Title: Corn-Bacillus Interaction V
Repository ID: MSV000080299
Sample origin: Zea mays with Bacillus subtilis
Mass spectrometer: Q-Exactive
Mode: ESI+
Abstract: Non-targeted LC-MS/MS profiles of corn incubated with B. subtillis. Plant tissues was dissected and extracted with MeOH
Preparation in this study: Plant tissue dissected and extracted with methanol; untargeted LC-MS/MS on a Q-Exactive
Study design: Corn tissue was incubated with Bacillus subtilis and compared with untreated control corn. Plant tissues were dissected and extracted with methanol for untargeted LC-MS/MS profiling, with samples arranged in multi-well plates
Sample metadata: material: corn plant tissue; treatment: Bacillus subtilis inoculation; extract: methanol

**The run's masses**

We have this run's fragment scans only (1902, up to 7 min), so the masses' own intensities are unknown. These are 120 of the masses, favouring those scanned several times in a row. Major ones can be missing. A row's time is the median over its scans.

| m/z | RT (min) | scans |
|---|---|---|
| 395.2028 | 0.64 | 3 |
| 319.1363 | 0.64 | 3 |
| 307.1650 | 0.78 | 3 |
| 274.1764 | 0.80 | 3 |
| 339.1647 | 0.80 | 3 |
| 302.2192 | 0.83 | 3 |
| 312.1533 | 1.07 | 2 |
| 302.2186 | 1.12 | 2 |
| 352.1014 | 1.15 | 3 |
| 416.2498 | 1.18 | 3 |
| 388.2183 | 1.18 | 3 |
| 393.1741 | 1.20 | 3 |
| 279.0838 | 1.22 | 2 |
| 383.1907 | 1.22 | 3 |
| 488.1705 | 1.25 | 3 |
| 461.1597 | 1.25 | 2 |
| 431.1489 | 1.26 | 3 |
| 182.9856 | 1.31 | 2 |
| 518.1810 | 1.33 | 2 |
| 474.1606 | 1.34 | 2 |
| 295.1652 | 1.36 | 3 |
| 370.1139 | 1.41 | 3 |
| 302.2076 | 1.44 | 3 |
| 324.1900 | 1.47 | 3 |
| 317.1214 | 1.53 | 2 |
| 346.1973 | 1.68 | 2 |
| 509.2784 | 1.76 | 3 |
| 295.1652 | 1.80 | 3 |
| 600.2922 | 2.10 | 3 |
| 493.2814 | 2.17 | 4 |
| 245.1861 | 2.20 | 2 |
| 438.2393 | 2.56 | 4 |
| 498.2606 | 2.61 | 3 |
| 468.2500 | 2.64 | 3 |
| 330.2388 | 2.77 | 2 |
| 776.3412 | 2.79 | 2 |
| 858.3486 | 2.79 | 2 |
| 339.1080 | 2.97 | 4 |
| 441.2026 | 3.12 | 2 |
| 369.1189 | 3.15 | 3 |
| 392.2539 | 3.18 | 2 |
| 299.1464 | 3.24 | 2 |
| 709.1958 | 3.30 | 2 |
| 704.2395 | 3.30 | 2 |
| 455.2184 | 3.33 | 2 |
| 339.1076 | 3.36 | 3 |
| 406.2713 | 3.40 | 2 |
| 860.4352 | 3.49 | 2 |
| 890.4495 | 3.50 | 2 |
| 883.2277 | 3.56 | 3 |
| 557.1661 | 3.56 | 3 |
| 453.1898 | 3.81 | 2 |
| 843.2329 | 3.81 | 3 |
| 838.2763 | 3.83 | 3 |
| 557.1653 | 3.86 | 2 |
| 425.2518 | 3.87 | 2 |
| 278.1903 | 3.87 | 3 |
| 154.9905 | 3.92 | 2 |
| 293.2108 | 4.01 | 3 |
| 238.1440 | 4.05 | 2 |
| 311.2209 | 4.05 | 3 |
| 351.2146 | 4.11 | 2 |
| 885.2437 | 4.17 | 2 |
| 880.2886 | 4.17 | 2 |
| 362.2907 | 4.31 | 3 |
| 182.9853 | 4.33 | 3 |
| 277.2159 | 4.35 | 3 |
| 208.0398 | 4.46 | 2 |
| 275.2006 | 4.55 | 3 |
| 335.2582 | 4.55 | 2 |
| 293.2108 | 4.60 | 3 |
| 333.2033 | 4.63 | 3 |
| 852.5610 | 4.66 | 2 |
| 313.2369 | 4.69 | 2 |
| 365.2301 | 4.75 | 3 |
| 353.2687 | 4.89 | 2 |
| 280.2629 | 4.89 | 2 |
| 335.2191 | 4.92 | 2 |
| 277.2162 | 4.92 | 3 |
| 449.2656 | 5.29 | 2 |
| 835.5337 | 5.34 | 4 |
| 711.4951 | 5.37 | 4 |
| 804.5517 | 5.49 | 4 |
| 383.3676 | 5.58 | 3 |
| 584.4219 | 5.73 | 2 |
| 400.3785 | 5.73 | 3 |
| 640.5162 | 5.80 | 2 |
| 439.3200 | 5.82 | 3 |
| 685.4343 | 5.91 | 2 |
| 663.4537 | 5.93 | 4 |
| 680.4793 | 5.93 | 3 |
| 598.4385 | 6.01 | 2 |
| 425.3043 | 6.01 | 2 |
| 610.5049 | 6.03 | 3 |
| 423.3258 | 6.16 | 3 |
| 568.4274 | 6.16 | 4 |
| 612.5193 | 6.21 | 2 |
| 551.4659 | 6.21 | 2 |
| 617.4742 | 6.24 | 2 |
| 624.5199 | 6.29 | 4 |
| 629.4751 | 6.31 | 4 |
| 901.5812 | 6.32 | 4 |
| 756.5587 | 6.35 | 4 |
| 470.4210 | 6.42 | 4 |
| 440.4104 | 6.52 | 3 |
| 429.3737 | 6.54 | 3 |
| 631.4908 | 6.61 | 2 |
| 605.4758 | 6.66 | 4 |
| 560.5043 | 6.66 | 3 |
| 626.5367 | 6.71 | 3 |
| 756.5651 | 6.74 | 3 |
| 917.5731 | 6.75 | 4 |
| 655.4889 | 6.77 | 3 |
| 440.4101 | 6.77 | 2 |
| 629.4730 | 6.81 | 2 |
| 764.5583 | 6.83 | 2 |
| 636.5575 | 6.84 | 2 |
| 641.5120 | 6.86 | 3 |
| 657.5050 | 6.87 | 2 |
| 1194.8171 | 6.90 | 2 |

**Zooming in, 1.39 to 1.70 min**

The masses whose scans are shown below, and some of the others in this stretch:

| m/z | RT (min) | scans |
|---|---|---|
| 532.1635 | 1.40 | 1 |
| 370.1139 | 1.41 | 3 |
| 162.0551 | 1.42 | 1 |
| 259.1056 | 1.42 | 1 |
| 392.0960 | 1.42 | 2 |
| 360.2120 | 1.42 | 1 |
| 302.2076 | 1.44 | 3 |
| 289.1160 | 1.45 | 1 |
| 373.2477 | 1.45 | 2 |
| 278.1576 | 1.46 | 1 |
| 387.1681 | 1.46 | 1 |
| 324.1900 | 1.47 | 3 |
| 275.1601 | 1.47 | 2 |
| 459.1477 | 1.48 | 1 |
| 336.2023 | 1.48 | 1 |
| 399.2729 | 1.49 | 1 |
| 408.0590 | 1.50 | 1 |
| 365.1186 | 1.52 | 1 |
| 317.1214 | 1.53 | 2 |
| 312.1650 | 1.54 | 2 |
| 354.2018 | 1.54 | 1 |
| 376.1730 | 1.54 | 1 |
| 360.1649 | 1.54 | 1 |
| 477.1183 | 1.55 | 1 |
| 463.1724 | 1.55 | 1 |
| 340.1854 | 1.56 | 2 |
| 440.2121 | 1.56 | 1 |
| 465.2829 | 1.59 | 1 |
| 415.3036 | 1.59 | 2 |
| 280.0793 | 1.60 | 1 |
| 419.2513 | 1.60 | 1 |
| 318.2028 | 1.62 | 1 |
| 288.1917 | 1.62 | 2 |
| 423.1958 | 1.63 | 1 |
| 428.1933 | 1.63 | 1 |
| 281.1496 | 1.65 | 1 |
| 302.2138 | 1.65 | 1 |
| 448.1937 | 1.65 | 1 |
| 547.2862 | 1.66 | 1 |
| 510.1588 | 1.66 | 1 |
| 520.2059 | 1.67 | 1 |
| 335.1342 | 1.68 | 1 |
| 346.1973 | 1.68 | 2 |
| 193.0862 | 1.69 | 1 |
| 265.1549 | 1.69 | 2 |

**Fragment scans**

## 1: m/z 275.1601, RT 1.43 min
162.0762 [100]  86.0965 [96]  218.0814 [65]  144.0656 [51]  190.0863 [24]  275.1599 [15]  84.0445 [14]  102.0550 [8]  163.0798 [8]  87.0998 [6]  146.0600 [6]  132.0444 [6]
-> C12H23N2O5+; most likely C12H22N2O5 as [M+H]+. No structure assigned. (p = 0.99). Class: Carboxylic acids and derivatives.
Peak assignments:
- 84.0445 = C4H6NO+ (loss of C8H17NO4)
- 86.0965 = C5H12N+ (loss of C7H11NO5)
- 102.0550 = C4H8NO2+ (loss of C8H15NO3)
- 132.0444 = C8H6NO+
- 144.0656 = C6H10NO3+ (loss of C6H13NO2)
- 146.0600 = C9H8NO+
- 162.0762 = C6H12NO4+ (loss of C6H11NO)
- 190.0863 = C11H12NO2+
- 275.1599 = C12H23N2O5+ precursor

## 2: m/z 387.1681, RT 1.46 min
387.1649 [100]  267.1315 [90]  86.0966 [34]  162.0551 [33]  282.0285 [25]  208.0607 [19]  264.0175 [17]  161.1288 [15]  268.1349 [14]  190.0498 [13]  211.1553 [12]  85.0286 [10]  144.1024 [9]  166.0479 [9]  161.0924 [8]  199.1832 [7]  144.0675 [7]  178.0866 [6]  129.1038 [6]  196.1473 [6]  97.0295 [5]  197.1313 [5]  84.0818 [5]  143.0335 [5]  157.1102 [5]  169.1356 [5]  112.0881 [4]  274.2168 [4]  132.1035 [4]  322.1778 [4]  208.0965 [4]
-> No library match. Formula: undetermined. Small ions: 144.1024 C7H14NO2+, 86.0966 C5H12N+, 85.0286 C4H5O2+.

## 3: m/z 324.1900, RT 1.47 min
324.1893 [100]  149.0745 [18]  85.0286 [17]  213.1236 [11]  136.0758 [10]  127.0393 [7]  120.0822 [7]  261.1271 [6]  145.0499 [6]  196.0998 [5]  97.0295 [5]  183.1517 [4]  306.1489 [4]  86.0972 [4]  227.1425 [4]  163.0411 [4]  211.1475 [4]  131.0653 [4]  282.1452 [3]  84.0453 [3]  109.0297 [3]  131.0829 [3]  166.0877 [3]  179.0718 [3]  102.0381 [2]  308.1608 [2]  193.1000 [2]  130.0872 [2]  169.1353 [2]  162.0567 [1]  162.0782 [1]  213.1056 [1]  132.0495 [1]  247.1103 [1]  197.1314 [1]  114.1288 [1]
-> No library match. Formula: undetermined. Small ions: 130.0872 C6H12NO2+, 127.0393 C6H7O3+, 86.0972 C5H12N+, 85.0286 C4H5O2+, 84.0453 C4H6NO+.

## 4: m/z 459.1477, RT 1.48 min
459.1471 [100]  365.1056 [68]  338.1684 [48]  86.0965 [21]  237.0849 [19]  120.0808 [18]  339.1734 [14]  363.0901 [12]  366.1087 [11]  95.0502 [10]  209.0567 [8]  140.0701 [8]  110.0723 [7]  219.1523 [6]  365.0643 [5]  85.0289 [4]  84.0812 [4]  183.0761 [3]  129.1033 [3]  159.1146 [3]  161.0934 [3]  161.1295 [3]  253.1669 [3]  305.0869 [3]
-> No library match. Formula: undetermined. Small ions: 120.0808 C8H10N+, 86.0965 C5H12N+, 85.0289 C4H5O2+, 84.0812 C5H10N+.

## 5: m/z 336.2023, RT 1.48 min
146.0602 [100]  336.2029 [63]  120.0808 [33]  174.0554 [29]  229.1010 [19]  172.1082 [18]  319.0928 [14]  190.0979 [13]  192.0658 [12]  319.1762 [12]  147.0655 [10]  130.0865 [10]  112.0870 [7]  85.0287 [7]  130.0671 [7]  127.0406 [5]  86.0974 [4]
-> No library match. Candidate ion formulas, none certain: C15H30NO7+ 0.71. Under C15H30NO7+: fragments: 319.1762 C15H27O7+, 174.0554 C10H8NO2+, 85.0287 C4H5O2+. Mass differences fit NH3 to 319.1762.

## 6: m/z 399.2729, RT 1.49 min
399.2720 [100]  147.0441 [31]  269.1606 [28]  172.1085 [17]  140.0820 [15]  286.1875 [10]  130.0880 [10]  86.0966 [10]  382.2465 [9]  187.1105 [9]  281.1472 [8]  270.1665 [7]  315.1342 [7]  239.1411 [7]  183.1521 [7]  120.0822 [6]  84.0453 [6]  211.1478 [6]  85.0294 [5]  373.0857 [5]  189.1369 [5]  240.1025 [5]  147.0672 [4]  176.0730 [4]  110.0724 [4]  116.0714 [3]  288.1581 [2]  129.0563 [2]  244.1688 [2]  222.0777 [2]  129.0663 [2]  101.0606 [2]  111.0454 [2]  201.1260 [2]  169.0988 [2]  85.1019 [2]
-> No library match. Formula: undetermined. Mass differences fit NH3 to 382.2465. Small ions: 116.0714 C5H10NO2+, 101.0606 C5H9O2+, 86.0966 C5H12N+, 85.1019 C6H13+, 85.0294 C4H5O2+, 84.0453 C4H6NO+.

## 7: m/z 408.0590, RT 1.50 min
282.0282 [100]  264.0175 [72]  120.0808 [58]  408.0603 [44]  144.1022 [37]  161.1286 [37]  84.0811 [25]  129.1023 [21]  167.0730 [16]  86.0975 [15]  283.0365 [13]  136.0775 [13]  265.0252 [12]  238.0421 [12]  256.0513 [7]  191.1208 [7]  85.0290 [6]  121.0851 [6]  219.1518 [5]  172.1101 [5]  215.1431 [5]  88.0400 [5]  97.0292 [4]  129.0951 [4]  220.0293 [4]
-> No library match. Formula: undetermined. Small ions: 144.1022 C7H14NO2+, 120.0808 C8H10N+, 85.0290 C4H5O2+, 84.0811 C5H10N+.

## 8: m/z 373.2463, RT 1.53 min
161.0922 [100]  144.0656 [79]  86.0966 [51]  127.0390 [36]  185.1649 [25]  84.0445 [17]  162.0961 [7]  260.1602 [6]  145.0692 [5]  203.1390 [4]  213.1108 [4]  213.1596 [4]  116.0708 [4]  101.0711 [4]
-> C17H33N4O5+; most likely C17H32N4O5 as [M+H]+. No structure assigned. (p = 0.97).
Peak assignments:
- 84.0445 = C4H6NO+
- 86.0966 = C5H12N+
- 101.0711 = C4H9N2O+
- 116.0708 = C5H10NO2+
- 127.0390 = C6H7O3+
- 144.0656 = C6H10NO3+
- 161.0922 = C6H13N2O3+
- 185.1649 = C10H21N2O+ (loss of C7H12N2O4)
- 203.1390 = C9H19N2O3+ (loss of C8H14N2O2)
- 213.1596 = C11H21N2O2+ (loss of C6H12N2O3)
- 260.1602 = C11H22N3O4+ (loss of C6H11NO)

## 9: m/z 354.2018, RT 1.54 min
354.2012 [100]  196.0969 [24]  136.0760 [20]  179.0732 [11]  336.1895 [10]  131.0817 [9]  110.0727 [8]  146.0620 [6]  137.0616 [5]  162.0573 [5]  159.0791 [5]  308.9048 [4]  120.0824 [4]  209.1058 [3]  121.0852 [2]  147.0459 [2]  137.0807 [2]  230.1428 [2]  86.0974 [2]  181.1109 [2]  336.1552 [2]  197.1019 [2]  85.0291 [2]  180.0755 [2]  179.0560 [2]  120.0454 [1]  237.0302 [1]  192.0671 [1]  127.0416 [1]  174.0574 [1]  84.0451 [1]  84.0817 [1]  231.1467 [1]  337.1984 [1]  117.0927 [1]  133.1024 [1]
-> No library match. Candidate ion formulas, none certain: C17H28N3O5+ 0.76. The first would be C17H27N3O5 as [M+H]+. Under C17H28N3O5+: fragment formulas: 196.0969 C10H14NO3+, 136.0760 C8H10NO+, 131.0817 C5H11N2O2+, 121.0852 C5H13O3+, 120.0454 C7H6NO+, 86.0974 C5H12N+, 85.0291 C4H5O2+, 84.0817 C5H10N+, 84.0451 C4H6NO+.

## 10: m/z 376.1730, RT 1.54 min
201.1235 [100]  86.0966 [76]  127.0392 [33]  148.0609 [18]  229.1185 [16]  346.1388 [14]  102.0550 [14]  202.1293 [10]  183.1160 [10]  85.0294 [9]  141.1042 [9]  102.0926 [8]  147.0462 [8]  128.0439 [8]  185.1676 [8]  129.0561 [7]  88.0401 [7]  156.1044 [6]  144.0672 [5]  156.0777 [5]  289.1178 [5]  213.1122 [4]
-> C15H26N3O8+; most likely C15H25N3O8 as [M+H]+. No structure assigned. (p = 0.92).
Peak assignments:
- 85.0294 = C4H5O2+
- 86.0966 = C5H12N+
- 88.0401 = C3H6NO2+
- 102.0550 = C4H8NO2+
- 127.0392 = C6H7O3+
- 148.0609 = C5H10NO4+
- 156.0777 = C6H10N3O2+
- 183.1160 = C14H15+
- 201.1235 = C9H17N2O3+ (loss of C6H9NO5)
- 213.1122 = C11H17O4+ (loss of C4H9N3O4)
- 229.1185 = C10H17N2O4+ (loss of C5H9NO4)
- 346.1388 = C14H22N2O8+•

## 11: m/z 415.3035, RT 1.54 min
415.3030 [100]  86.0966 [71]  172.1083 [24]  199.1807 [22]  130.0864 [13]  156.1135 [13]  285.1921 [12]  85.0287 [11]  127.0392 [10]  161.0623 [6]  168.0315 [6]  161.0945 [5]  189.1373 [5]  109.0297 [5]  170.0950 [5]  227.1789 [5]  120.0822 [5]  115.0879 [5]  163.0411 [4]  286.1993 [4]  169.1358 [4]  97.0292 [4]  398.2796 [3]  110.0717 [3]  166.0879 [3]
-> C19H39N6O4+; most likely C19H38N6O4 as [M+H]+. No structure assigned. (p = 0.98). Class: Polypeptides.
Peak assignments:
- 85.0287 = C4H5O2+
- 86.0966 = C5H12N+
- 97.0292 = C5H5O2+
- 110.0717 = C5H8N3+
- 127.0392 = C6H7O3+
- 130.0864 = C6H12NO2+
- 156.1135 = C7H14N3O+
- 172.1083 = C7H14N3O2+
- 199.1807 = C11H23N2O+
- 285.1921 = C13H25N4O3+ (loss of C6H14N2O)
- 415.3030 = C19H39N6O4+ precursor

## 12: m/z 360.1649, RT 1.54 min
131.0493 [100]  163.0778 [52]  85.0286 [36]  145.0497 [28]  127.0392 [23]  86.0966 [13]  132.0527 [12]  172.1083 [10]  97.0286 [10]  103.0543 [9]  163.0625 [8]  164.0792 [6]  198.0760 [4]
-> [M+NH4]+ of C16H22O8: coniferin, COc1cc(C=CCO)ccc1OC1OC(CO)C(O)C(O)C1O, or an isomer much like it. (p = 0.96).
Ranked candidates for C16H22O8 [M+NH4]+:
- coniferin, COc1cc(C=CCO)ccc1OC1OC(CO)C(O)C(O)C1O (0.17)
- other (0.83)
Peak assignments:
- 85.0286 = C4H5O2+
- 97.0286 = C5H5O2+
- 103.0543 = C8H7+
- 127.0392 = C6H7O3+
- 131.0493 = C9H7O+
- 145.0497 = C6H9O4+
- 198.0760 = C9H12NO4+ (loss of C7H14O4)

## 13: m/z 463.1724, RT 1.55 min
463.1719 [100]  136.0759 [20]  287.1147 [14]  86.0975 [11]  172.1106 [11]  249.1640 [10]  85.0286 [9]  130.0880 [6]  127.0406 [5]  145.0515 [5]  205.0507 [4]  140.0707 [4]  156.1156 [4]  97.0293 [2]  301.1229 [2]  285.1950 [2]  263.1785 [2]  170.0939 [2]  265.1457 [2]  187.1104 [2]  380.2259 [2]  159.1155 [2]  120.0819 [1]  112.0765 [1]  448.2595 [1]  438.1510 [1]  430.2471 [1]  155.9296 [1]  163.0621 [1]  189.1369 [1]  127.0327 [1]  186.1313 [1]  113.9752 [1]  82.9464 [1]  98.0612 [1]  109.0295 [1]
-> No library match. Formula: undetermined. Small ions: 112.0765 C6H10NO+, 97.0293 C5H5O2+, 86.0975 C5H12N+, 85.0286 C4H5O2+.

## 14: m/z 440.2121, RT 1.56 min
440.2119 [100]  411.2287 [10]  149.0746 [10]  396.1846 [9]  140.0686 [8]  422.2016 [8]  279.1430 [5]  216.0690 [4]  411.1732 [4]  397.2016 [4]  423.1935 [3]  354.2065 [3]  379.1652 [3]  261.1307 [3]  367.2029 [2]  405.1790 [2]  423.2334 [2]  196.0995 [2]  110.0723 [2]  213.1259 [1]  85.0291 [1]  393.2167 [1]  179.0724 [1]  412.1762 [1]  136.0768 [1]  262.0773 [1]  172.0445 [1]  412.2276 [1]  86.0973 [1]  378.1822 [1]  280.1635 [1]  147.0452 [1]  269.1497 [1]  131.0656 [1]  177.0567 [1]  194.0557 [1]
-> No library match. Formula: undetermined. Mass differences fit H2O to 422.2016. Small ions: 86.0973 C5H12N+, 85.0291 C4H5O2+.

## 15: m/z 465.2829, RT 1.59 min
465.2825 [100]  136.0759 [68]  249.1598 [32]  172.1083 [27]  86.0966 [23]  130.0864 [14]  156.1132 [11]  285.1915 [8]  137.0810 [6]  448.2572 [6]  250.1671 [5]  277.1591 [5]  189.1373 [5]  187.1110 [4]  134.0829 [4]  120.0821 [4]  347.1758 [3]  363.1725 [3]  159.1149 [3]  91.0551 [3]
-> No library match. Candidate ion formulas, none certain: C25H38N4NaO3+ 0.10. Small ions: 86.0966 C5H12N+.

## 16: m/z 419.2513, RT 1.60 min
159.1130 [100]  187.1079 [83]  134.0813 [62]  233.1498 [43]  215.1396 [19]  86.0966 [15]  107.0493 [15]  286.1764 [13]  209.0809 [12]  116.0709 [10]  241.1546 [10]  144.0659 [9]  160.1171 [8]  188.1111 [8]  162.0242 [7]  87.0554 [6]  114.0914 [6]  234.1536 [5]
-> Best ion formula, uncertain: C18H35N4O7+. (p = 0.74).
Peak assignments:
- 86.0966 = C5H12N+
- 87.0554 = C3H7N2O+
- 107.0493 = C7H7O+
- 114.0914 = C6H12NO+
- 116.0709 = C5H10NO2+
- 134.0813 = C5H12NO3+
- 144.0659 = C6H10NO3+
- 159.1130 = C7H15N2O2+
- 187.1079 = C8H15N2O3+
- 209.0809 = C11H13O4+
- 215.1396 = C10H19N2O3+
- 233.1498 = C10H21N2O4+ (loss of C8H14N2O3)
- 241.1546 = C12H21N2O3+ (loss of C6H14N2O4)
- 286.1764 = C13H24N3O4+ (loss of C5H11NO3)

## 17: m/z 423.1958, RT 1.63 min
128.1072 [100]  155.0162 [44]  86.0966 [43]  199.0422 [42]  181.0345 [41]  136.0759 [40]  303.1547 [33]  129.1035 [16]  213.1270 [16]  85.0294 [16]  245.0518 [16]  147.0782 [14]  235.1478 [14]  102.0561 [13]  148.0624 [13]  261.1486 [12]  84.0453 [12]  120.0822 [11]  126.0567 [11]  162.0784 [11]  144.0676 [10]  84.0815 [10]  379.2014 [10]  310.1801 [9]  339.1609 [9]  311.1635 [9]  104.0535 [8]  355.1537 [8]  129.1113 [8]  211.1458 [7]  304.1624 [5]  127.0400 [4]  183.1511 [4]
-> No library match. Formula: undetermined. Small ions: 86.0966 C5H12N+, 85.0294 C4H5O2+, 84.0815 C5H10N+, 84.0453 C4H6NO+.

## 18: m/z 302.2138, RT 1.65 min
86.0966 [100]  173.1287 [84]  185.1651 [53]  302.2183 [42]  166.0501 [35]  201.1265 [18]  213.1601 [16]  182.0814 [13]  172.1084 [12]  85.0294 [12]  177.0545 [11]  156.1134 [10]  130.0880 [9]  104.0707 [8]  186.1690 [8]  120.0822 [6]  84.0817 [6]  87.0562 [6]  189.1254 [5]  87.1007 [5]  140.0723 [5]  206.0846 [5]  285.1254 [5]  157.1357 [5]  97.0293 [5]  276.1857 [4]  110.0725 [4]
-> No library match. Formula: undetermined. Small ions: 104.0707 C4H10NO2+, 87.0562 C3H7N2O+, 86.0966 C5H12N+, 85.0294 C4H5O2+, 84.0817 C5H10N+.

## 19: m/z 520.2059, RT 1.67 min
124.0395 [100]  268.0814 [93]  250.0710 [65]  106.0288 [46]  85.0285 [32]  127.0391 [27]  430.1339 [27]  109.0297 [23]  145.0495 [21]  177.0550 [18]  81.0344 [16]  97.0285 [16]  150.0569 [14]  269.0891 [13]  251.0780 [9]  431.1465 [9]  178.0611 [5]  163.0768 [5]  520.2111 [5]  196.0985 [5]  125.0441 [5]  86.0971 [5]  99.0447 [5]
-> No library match. Formula: undetermined. Small ions: 85.0285 C4H5O2+, 81.0344 C5H5O+.

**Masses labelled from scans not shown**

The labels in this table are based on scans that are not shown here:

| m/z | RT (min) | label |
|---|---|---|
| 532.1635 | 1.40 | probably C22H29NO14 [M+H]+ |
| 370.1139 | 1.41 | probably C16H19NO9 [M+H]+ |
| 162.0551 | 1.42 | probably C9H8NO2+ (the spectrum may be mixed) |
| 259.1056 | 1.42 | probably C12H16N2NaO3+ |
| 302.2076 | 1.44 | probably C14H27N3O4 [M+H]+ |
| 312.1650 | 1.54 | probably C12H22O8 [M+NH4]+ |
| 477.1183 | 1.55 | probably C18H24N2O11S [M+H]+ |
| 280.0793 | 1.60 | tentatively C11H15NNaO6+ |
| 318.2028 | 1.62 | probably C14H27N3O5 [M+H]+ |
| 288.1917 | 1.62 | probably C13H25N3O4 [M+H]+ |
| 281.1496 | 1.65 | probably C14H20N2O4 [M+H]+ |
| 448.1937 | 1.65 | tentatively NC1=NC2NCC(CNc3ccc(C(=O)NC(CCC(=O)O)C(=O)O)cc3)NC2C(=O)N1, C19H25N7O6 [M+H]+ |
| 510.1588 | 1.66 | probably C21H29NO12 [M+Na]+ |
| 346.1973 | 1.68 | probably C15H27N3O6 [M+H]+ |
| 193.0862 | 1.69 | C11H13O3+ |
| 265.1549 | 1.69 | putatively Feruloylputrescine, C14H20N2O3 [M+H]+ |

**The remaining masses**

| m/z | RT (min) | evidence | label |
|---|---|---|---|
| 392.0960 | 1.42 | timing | probably [M+Na]+ of the molecule that gives 370.1139 (C16H19NO9) |
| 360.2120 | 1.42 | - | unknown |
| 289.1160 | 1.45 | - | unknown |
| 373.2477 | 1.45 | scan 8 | probably C17H32N4O5 [M+H]+ |
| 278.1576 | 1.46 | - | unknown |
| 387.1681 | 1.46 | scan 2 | unknown |
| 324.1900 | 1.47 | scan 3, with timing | probably [M+Na]+ of the molecule that gives 302.2076 (C14H27N3O4) |
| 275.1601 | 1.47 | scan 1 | probably C12H22N2O5 [M+H]+ |
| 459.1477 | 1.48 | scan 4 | unknown |
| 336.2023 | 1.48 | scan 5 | unknown |
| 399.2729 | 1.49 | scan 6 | unknown |
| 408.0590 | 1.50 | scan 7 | unknown |
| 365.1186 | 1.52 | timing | probably [M+Na]+ of the molecule that gives 360.1649 (coniferin or an isomer) |
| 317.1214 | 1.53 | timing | probably [M+Na]+ of the molecule that gives 312.1650 (C12H22O8) |
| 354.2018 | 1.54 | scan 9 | unknown |
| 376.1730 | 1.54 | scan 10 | probably C15H25N3O8 [M+H]+ |
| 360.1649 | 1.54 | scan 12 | coniferin or an isomer, C16H22O8 [M+NH4]+ |
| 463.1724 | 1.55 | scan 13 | unknown |
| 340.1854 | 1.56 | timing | probably [M+Na]+ of the molecule that gives 318.2028 (C14H27N3O5) |
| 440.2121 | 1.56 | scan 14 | unknown |
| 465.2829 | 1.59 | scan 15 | unknown |
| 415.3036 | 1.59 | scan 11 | probably C19H38N6O4 [M+H]+ |
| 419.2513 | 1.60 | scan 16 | tentatively C18H35N4O7+ |
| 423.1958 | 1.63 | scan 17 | unknown |
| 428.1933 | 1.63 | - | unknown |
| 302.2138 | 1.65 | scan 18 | unknown |
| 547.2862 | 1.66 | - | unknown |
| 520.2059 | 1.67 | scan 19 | unknown |
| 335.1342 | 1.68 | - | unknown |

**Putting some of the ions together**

- At 1.41 min, 2 masses probably come from one molecule, C16H19NO9: 370.1139 [M+H]+ and 392.0960 [M+Na]+.
- At 1.44 min, 2 masses probably come from one molecule, C14H27N3O4: 302.2076 [M+H]+ and 324.1900 [M+Na]+.
- At 1.54 min, 2 masses probably come from one molecule, C12H22O8: 312.1650 [M+NH4]+ and 317.1214 [M+Na]+.
- At 1.54 min, 2 masses probably come from one molecule, coniferin or an isomer (C16H22O8): 360.1649 [M+NH4]+ and 365.1186 [M+Na]+.
- At 1.62 min, 2 masses probably come from one molecule, C14H27N3O5: 318.2028 [M+H]+ and 340.1854 [M+Na]+.